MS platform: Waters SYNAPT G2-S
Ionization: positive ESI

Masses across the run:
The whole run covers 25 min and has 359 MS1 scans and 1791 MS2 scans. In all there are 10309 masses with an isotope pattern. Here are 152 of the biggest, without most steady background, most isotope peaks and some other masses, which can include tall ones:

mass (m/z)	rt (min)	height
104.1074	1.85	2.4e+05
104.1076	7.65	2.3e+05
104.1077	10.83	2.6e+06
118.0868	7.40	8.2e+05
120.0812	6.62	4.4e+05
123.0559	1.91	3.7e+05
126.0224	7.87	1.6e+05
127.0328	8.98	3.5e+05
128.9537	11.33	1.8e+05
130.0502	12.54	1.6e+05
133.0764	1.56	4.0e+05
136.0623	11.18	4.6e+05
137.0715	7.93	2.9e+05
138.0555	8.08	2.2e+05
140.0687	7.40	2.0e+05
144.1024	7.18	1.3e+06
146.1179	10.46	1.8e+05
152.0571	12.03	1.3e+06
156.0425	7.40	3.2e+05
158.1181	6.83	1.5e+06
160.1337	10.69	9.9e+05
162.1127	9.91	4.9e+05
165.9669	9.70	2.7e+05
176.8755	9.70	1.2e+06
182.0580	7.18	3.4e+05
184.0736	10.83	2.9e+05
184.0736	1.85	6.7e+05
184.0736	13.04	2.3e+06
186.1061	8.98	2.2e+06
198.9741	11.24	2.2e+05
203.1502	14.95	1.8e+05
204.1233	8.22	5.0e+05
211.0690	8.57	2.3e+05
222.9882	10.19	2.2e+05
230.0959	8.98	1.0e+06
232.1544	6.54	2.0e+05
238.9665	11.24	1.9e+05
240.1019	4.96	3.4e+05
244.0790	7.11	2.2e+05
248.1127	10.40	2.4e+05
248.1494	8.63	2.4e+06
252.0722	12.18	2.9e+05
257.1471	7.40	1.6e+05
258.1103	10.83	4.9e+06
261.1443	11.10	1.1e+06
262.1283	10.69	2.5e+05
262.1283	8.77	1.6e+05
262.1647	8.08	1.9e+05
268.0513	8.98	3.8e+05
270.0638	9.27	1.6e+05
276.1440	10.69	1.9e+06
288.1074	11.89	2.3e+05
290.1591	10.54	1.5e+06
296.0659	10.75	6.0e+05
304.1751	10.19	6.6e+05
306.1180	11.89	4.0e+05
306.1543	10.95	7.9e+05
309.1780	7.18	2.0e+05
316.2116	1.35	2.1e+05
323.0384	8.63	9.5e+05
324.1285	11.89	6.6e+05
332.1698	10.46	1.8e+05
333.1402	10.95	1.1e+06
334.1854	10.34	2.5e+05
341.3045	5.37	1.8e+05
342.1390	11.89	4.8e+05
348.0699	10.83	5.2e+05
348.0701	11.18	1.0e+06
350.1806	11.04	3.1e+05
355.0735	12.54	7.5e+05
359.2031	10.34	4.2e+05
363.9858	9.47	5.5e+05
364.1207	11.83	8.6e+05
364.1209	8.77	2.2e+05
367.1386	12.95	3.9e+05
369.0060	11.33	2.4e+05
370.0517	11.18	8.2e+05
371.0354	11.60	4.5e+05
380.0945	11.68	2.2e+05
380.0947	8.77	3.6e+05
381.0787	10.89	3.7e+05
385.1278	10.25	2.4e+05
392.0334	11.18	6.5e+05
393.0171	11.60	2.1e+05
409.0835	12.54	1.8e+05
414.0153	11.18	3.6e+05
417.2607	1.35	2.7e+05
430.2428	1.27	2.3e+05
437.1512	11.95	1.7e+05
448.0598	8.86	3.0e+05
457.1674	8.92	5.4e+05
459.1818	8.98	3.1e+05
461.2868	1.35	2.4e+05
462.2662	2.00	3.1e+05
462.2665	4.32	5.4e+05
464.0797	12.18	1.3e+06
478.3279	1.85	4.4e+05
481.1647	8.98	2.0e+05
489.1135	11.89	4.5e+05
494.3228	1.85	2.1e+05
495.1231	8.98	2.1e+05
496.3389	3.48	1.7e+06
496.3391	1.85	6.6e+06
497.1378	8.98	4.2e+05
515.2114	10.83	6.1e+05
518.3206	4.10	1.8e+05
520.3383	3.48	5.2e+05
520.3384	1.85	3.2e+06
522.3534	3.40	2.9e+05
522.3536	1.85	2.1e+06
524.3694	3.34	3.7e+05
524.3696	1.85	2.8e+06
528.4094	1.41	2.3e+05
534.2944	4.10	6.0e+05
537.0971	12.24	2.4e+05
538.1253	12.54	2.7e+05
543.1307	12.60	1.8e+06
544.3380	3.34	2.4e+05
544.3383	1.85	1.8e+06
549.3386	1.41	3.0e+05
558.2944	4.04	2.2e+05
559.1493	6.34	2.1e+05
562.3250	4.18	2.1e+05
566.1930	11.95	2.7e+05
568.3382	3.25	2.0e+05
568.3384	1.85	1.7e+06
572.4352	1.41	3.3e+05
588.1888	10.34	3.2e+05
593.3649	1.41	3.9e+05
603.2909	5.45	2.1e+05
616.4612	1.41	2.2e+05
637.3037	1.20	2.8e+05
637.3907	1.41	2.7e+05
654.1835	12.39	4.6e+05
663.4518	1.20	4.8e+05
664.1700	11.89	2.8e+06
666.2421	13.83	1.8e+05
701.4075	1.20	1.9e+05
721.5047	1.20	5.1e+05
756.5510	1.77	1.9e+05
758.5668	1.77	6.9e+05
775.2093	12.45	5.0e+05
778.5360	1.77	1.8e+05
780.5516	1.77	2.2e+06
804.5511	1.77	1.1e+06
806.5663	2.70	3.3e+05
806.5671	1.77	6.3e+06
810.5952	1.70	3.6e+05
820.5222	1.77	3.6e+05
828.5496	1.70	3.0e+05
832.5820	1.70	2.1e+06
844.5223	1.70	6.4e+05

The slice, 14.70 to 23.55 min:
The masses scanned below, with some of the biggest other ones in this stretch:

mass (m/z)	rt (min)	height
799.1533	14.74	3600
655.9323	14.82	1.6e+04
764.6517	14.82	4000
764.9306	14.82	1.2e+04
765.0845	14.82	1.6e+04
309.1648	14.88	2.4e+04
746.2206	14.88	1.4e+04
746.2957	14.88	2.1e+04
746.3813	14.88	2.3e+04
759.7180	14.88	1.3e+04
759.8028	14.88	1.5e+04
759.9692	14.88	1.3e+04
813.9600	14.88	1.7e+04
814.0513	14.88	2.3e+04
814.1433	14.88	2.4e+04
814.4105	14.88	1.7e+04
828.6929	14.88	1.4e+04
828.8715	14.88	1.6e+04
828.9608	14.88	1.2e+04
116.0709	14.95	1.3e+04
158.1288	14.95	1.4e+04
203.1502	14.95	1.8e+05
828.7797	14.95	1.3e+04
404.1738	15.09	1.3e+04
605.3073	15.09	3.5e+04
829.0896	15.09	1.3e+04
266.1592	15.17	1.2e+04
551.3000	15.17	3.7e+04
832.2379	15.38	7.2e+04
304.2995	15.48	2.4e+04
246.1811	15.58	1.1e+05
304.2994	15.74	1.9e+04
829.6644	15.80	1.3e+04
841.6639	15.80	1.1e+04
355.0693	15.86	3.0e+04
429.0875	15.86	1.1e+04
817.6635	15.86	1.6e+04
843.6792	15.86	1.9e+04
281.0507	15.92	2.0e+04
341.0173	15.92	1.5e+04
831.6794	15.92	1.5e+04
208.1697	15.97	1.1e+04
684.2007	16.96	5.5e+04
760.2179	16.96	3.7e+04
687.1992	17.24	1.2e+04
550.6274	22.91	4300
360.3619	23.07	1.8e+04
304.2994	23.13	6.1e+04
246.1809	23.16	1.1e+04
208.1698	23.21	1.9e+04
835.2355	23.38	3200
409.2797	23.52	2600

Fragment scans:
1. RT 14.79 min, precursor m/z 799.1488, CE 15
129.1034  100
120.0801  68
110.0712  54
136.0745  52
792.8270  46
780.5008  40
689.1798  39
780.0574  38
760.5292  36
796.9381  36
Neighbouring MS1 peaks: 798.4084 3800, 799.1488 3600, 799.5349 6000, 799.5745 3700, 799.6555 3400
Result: Small ions: 129.1034 C6H13N2O+, 110.0712 C5H8N3+. Commonly read as 110.0712 (histidine immonium), though other structures fit. The spectrum may be mixed.

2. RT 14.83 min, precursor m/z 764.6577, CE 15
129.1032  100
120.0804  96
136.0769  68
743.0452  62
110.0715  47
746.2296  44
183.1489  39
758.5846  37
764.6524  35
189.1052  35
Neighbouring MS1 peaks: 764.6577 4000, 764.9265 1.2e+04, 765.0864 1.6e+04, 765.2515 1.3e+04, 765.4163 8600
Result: Small ions: 136.0769 C8H10NO+, 129.1032 C6H13N2O+, 120.0804 C8H10N+, 110.0715 C5H8N3+. Commonly read as 136.0769 (tyrosine immonium), 120.0804 (phenylalanine immonium), 110.0715 (histidine immonium), though other structures fit. The spectrum may be mixed.

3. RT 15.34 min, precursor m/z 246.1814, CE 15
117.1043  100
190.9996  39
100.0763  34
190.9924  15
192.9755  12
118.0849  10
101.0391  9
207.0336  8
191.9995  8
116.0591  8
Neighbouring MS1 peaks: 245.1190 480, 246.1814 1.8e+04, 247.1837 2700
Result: Small ions: 100.0763 C5H10NO+.

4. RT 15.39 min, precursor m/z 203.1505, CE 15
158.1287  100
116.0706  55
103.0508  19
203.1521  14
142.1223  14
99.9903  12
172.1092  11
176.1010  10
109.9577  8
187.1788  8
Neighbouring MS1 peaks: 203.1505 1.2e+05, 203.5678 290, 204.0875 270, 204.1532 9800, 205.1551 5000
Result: Precursor loses CH5N to 172.1092. Small ions: 158.1287 C7H16N3O+, 116.0706 C5H10NO2+, 103.0508 C3H7N2O2+. Candidate ion formulas, none certain: C8H19N4O2+ 0.10.

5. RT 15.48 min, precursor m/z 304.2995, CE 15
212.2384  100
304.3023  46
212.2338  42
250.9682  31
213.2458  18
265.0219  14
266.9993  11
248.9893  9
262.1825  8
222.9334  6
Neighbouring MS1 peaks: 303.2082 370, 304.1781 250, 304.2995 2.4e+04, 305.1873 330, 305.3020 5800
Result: [M]+ of C21H38N; a weak lead is Benzododecinium, CCCCCCCCCCCC[N+](C)(C)Cc1ccccc1 or something close to it.
Chance of each structure for C21H38N [M]+:
- Benzododecinium, CCCCCCCCCCCC[N+](C)(C)Cc1ccccc1 26%
- other 74%

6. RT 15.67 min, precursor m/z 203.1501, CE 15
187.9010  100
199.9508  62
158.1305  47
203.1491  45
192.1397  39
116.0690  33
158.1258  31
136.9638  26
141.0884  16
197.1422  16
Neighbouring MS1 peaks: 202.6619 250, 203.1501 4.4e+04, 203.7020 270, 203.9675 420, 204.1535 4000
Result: Precursor loses CH3NO to 158.1305. Tentative composition C8H19N4O2+. The call may need more than this one scan. Much of the strong signal is not assigned to this ion.

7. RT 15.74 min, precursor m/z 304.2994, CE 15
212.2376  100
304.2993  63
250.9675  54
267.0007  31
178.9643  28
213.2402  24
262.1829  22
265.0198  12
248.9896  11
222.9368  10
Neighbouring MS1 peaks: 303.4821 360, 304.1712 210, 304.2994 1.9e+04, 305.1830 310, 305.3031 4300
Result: [M]+ of C21H38N; a weak lead is Benzododecinium, CCCCCCCCCCCC[N+](C)(C)Cc1ccccc1 or something close to it. Much of the strong signal is not assigned to this ion.

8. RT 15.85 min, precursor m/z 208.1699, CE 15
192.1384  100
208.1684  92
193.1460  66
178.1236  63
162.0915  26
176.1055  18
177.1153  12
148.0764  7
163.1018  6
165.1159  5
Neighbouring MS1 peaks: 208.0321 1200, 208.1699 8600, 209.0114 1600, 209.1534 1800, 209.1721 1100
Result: Candidate ion formulas, none certain: C13H22NO+ 0.53. If right, neutral C13H21NO, [M+H]+.

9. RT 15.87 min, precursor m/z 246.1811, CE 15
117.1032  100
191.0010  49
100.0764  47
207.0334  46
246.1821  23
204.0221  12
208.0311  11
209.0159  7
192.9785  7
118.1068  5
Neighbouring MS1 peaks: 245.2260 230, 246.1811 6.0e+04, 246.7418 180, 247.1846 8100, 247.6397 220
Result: Tentative composition C11H24N3O3+.

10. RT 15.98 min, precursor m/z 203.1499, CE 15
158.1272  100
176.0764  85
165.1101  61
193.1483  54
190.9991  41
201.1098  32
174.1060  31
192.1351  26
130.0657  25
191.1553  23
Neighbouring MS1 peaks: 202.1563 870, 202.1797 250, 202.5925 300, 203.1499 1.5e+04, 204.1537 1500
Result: No confident match or formula.

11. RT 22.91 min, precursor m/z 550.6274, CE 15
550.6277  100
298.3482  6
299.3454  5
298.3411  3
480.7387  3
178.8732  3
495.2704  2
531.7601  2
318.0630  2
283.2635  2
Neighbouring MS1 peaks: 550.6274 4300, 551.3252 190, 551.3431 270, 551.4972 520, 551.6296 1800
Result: Tentative composition C38H80N+.

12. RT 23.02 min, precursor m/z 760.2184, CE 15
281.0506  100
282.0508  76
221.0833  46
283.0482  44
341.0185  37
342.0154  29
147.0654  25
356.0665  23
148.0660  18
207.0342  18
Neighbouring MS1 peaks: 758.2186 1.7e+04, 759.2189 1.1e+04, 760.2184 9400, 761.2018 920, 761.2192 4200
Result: Reads as siloxane background ion.

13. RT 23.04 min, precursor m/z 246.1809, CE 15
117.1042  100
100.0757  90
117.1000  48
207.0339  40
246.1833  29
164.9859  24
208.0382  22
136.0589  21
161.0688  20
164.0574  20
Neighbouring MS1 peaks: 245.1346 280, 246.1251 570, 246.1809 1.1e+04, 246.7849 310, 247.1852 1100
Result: Not annotated.

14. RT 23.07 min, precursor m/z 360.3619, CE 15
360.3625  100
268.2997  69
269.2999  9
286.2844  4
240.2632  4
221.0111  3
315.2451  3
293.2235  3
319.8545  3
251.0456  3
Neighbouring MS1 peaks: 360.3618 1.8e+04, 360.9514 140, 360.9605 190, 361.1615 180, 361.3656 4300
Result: [M]+ of C25H46N; a weak lead is Cetalkonium, CCCCCCCCCCCCCCCC[N+](C)(C)Cc1ccccc1 or something close to it. Class: Benzene and substituted derivatives.

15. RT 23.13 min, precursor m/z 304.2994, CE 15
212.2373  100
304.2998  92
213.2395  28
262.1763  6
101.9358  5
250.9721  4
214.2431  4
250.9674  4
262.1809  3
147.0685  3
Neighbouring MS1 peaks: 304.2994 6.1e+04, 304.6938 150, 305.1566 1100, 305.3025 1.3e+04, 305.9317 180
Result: [M]+ of C21H38N; a weak lead is Benzododecinium, CCCCCCCCCCCC[N+](C)(C)Cc1ccccc1 or something close to it. Class: Benzene and substituted derivatives.

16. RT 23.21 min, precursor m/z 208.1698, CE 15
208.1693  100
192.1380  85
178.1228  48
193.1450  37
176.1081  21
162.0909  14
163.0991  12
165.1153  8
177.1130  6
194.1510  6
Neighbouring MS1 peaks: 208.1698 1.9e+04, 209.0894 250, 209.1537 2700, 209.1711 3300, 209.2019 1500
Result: Tentative composition C13H22NO+.
Chance of each structure for C13H21NO [M+H]+:
- CC(C)(C)c1ccc(O)c(C(C)(C)C)n1 (in silico) 13%
- other 87%

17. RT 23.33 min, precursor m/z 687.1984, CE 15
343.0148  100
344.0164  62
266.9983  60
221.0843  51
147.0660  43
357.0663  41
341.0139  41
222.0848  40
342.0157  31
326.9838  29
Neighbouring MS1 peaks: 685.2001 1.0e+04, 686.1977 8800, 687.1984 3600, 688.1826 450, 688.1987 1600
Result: Reads as siloxane background ion. A better scan would help confirm this.

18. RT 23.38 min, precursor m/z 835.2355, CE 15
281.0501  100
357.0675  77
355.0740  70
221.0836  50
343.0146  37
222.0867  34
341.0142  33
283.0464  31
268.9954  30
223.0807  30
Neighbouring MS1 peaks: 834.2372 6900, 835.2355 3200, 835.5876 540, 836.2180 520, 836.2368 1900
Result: Reads as siloxane background ion. The spectrum may be mixed.

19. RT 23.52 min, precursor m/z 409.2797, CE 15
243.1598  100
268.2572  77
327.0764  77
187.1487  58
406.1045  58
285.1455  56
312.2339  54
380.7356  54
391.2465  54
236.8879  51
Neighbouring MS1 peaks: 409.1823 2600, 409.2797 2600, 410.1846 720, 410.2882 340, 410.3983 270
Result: Not annotated. The spectrum may be mixed.

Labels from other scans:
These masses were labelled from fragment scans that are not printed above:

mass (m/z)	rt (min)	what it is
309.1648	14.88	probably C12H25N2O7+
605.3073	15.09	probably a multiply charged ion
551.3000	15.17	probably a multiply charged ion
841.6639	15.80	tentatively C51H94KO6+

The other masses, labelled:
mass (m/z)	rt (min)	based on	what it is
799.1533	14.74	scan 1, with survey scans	probably an isotope peak of 798.8152
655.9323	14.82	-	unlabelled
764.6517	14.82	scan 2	unlabelled
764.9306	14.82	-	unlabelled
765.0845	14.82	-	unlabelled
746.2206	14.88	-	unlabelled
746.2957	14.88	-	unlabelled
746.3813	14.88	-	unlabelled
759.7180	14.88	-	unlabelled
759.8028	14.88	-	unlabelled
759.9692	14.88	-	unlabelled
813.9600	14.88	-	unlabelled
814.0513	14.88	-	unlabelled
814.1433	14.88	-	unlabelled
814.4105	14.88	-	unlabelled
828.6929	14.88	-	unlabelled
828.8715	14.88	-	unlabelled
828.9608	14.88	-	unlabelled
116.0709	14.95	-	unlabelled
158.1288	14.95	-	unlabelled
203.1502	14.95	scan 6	tentatively C8H19N4O2+ (the spectrum may be mixed)
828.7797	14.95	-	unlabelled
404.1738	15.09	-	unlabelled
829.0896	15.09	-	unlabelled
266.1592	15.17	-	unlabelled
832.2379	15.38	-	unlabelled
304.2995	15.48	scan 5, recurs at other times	tentatively Benzododecinium or an isomer, C21H38N [M]+, usually a lab contaminant (perhaps background, or a peak's tail)
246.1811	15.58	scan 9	tentatively C11H24N3O3+
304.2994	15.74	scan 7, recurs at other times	tentatively Benzododecinium or an isomer, C21H38N [M]+ (the spectrum may be mixed), usually a lab contaminant (perhaps background, or a peak's tail)
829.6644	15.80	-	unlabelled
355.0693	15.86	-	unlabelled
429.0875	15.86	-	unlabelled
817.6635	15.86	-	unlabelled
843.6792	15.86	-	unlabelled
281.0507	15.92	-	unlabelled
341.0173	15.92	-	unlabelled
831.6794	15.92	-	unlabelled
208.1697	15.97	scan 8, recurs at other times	unlabelled (perhaps background, or a peak's tail)
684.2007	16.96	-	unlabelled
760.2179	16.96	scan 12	probably a siloxane background ion
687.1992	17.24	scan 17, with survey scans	probably an isotope peak of 684.2007
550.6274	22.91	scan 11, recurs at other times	tentatively C38H80N+ (perhaps background, or a peak's tail)
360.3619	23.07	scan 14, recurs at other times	tentatively Cetalkonium or an isomer, C25H46N [M]+, usually a lab contaminant (perhaps background, or a peak's tail)
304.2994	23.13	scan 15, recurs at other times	tentatively Benzododecinium or an isomer, C21H38N [M]+, usually a lab contaminant (perhaps background, or a peak's tail)
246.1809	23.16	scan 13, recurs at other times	unlabelled (perhaps background, or a peak's tail)
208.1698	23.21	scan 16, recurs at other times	tentatively C13H22NO+ (perhaps background, or a peak's tail)
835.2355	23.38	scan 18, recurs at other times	probably a siloxane background ion (perhaps background, or a peak's tail)
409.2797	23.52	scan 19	unlabelled